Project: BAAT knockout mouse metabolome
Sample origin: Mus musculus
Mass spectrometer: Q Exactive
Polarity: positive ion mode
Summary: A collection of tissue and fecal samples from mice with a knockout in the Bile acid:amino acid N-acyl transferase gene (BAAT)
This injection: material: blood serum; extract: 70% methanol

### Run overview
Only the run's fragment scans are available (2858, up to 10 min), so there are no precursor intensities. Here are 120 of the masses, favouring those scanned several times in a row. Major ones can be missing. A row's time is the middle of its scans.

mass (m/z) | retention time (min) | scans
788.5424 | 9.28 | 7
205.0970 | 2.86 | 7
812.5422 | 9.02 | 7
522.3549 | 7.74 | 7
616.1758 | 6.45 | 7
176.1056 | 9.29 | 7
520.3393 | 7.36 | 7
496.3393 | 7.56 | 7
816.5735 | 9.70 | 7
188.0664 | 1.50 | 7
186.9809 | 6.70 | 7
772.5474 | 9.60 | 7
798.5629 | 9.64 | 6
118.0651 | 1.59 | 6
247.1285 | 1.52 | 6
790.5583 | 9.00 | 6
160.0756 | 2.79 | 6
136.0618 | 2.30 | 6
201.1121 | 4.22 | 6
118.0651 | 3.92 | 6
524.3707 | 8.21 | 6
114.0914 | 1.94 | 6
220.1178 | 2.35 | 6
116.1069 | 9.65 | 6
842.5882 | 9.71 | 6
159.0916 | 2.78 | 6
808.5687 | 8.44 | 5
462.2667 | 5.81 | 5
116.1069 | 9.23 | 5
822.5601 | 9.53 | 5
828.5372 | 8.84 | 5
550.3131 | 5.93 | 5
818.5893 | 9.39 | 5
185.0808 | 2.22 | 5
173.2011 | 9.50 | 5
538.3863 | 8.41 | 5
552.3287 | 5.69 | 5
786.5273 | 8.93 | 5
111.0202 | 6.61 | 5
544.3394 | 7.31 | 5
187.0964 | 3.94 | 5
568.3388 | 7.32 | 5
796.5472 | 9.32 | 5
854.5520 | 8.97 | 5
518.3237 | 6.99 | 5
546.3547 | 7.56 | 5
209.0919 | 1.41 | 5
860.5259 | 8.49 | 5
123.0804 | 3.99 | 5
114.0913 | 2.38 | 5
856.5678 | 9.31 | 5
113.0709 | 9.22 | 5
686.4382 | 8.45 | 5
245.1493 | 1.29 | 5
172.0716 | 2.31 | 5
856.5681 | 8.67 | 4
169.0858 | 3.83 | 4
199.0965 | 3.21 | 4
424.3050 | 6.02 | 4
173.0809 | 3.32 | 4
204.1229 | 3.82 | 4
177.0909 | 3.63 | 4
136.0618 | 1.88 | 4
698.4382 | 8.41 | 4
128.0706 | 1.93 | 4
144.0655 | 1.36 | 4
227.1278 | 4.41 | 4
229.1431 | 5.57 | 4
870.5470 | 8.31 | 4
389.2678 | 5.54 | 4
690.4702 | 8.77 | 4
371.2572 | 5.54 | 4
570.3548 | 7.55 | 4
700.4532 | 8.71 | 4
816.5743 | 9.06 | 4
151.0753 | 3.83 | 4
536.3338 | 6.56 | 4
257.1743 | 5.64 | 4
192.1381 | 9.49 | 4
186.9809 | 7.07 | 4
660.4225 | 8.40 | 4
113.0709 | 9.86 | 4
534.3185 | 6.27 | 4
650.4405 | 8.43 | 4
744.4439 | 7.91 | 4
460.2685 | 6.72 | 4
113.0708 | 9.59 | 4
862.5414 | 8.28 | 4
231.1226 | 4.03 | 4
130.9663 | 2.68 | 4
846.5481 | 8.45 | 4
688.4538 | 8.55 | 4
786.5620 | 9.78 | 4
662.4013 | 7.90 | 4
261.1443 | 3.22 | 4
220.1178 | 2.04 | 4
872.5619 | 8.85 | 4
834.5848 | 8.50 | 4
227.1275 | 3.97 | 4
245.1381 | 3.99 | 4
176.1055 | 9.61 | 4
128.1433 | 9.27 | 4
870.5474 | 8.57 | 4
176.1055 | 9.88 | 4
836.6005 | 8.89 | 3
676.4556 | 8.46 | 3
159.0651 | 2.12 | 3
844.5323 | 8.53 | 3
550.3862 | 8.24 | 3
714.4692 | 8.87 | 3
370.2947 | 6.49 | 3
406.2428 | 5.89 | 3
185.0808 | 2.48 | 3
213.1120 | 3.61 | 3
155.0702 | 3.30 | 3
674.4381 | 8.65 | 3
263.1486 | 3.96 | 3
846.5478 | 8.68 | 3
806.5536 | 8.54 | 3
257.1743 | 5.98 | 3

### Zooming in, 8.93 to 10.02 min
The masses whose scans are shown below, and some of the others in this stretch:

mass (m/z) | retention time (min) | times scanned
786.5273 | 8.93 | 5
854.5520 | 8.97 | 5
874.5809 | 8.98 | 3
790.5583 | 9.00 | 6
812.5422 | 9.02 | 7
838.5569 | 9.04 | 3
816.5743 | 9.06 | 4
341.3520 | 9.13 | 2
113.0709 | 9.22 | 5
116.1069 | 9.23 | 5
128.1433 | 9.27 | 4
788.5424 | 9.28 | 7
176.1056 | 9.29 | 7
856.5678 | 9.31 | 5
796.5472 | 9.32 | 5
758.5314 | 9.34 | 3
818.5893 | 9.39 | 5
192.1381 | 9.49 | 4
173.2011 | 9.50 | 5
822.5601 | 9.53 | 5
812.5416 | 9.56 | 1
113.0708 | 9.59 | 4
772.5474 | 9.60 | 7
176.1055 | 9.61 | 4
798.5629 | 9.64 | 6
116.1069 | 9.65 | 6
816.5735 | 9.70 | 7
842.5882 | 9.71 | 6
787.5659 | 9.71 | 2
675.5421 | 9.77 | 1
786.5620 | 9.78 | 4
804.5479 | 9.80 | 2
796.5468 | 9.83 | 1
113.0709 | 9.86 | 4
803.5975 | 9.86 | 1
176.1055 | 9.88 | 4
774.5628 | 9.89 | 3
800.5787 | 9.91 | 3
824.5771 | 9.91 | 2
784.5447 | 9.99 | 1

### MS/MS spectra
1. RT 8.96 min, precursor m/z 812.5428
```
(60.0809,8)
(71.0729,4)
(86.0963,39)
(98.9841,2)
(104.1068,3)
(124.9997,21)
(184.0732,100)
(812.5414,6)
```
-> Ion formula C44H79NO10P+; adduct and structure open.
Peak assignments: 60.0809 C3H10N+; 86.0963 C5H12N+; 124.9997 C2H6O4P+; 184.0732 C5H15NO4P+; 812.5414 precursor

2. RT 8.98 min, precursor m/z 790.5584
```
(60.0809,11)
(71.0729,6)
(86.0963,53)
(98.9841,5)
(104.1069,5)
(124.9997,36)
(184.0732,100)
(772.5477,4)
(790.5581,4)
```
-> Tentatively the lipid PC 34:2;O2 (C42H80NO10P, [M+H]+).
Peak assignments: 60.0809 C3H10N+; 86.0963 C5H12N+; 98.9841 H4O4P+; 104.1069 C5H14NO+; 124.9997 C2H6O4P+; 184.0732 C5H15NO4P+; 790.5581 precursor

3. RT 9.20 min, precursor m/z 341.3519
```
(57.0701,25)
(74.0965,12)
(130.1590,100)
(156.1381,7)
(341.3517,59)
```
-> Ion C21H45N2O+, likely [M+H]+ of C21H44N2O; structure open.
Possible structures for C21H44N2O [M+H]+ (probability): 1,1-dibutyl-3-dodecylurea, CCCCCCCCCCCCNC(=O)N(CCCC)CCCC, p=48%; not listed, p=52%
Peak assignments: 57.0701 C4H9+; 74.0965 C4H12N+; 130.1590 C8H20N+; 156.1381 C9H18NO+; 341.3517 precursor

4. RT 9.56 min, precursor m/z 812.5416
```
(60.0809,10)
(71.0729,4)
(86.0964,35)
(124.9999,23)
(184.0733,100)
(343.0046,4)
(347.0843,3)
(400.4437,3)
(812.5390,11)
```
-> Ion formula C44H79NO10P+; adduct and structure open.
Peak assignments: 60.0809 C3H10N+; 86.0964 C5H12N+; 124.9999 C2H6O4P+; 184.0733 C5H15NO4P+; 812.5390 precursor

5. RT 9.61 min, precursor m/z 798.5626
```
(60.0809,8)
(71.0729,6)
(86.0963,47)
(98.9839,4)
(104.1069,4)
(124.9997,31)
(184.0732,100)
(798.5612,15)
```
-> Lipid PC 36:4;O (C44H80NO9P, [M+H]+); chains and positions are not fixed.
Peak assignments: 60.0809 C3H10N+; 86.0963 C5H12N+; 124.9997 C2H6O4P+; 184.0732 C5H15NO4P+; 798.5612 precursor

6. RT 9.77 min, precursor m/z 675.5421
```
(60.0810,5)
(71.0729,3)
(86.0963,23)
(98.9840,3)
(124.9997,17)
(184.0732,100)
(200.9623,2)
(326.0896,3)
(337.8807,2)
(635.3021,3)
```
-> Level 3: SM 32:1;O2 | C37H75N2O6P | [M+H]+.
Peak assignments: 60.0810 C3H10N+; 86.0963 C5H12N+; 124.9997 C2H6O4P+; 184.0732 C5H15NO4P+

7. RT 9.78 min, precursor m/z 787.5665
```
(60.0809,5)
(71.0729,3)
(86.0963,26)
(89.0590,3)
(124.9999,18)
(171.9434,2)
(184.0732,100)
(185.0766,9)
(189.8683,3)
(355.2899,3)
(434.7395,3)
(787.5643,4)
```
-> Best ion formula, uncertain: C43H81NO9P+.

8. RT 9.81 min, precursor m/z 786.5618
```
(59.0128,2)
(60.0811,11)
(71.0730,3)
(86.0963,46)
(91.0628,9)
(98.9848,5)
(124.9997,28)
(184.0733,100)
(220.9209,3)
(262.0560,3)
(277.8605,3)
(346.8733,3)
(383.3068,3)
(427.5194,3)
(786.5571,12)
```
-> Best ion formula, uncertain: C43H81NO9P+.
Peak assignments: 60.0811 C3H10N+; 86.0963 C5H12N+; 98.9848 H4O4P+; 124.9997 C2H6O4P+; 184.0733 C5H15NO4P+; 786.5571 precursor

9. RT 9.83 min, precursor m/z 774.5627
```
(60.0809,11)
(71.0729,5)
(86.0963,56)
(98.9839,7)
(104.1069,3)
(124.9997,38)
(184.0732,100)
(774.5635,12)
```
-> Ion formula C42H81NO9P+; adduct and structure open.
Peak assignments: 60.0809 C3H10N+; 86.0963 C5H12N+; 98.9839 H4O4P+; 124.9997 C2H6O4P+; 184.0732 C5H15NO4P+; 774.5635 precursor

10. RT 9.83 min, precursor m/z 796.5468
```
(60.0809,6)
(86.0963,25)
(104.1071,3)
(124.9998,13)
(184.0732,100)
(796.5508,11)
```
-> Ion formula C42H80NNaO9P+; adduct and structure open. Likely class: Glycerophospholipids. This ion alone may not settle the call.
Peak assignments: 60.0809 C3H10N+; 86.0963 C5H12N+; 796.5508 precursor

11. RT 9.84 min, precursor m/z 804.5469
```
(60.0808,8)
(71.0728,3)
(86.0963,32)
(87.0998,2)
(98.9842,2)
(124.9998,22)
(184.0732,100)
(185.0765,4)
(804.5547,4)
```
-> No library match. Formula: undetermined. Small ions: 86.0963 C5H12N+, 60.0808 C3H10N+.

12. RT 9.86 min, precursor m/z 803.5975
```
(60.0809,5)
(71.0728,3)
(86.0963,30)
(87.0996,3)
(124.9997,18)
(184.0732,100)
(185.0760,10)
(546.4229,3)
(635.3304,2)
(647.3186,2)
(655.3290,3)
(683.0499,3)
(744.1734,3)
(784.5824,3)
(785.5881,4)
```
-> Probably PC 36:2;O, C44H84NO9P, as [M+H]+. The selected precursor is its M+1 isotope peak.

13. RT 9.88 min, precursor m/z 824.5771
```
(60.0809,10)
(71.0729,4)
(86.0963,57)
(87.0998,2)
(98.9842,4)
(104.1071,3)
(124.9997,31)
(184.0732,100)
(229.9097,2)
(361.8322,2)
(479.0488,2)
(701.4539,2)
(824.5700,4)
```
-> Lipid PC 38:5;O (C46H82NO9P, [M+H]+); chains and positions are not fixed.
Peak assignments: 60.0809 C3H10N+; 86.0963 C5H12N+; 98.9842 H4O4P+; 124.9997 C2H6O4P+; 184.0732 C5H15NO4P+; 824.5700 precursor

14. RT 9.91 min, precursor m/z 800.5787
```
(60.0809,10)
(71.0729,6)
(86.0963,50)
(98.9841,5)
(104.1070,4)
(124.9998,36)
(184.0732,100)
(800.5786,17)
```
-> Best ion formula, uncertain: C44H83NO9P+.
Peak assignments: 60.0809 C3H10N+; 86.0963 C5H12N+; 98.9841 H4O4P+; 124.9998 C2H6O4P+; 184.0732 C5H15NO4P+; 800.5786 precursor

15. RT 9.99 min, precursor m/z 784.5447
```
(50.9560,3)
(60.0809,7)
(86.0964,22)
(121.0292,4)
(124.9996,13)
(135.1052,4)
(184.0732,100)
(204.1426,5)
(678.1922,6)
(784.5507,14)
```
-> Best ion formula, uncertain: C43H79NO9P+.
Peak assignments: 60.0809 C3H10N+; 86.0964 C5H12N+; 121.0292 C7H5O2+; 124.9996 C2H6O4P+; 184.0732 C5H15NO4P+; 784.5507 precursor

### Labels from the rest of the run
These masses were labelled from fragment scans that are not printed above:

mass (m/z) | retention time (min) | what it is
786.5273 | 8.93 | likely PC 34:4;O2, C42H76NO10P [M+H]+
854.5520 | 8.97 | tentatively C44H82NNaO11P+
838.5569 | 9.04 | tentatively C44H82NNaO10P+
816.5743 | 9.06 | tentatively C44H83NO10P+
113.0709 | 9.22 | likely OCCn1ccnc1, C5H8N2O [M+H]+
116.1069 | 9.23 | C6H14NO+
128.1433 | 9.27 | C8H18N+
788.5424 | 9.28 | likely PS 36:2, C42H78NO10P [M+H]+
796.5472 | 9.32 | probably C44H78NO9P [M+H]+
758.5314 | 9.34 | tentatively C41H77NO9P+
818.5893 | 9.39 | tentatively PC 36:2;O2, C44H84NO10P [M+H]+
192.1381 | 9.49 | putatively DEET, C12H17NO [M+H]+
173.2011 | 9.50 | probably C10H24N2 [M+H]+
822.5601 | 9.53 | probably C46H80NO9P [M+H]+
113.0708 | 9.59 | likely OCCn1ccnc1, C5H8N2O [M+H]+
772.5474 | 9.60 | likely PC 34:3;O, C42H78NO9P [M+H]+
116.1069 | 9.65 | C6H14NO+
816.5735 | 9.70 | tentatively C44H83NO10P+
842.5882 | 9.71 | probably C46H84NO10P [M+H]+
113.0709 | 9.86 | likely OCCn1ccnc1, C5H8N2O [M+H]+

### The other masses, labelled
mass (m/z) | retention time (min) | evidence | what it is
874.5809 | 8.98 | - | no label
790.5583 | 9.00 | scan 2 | tentatively PC 34:2;O2, C42H80NO10P [M+H]+
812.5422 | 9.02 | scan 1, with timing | C44H79NO10P+, though it may just be [M+Na]+ of the molecule that gives 790.5583 (tentatively PC 34:2;O2)
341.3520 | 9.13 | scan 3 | probably C21H44N2O [M+H]+
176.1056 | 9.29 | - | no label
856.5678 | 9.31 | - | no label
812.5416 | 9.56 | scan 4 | C44H79NO10P+
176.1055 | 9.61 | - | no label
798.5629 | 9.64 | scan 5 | PC 36:4;O, C44H80NO9P [M+H]+
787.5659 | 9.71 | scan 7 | perhaps an isotope peak of C43H81NO9P+
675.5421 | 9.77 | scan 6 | SM 32:1;O2, C37H75N2O6P [M+H]+
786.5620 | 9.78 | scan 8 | tentatively C43H81NO9P+
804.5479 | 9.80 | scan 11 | no label
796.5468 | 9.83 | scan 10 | probably C42H80NNaO9P+
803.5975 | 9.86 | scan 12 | perhaps an isotope peak of C44H85NO9P+
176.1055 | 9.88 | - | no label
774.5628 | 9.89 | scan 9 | C42H81NO9P+
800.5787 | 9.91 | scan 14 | tentatively C44H83NO9P+
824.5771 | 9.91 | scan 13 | PC 38:5;O, C46H82NO9P [M+H]+
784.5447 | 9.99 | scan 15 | tentatively C43H79NO9P+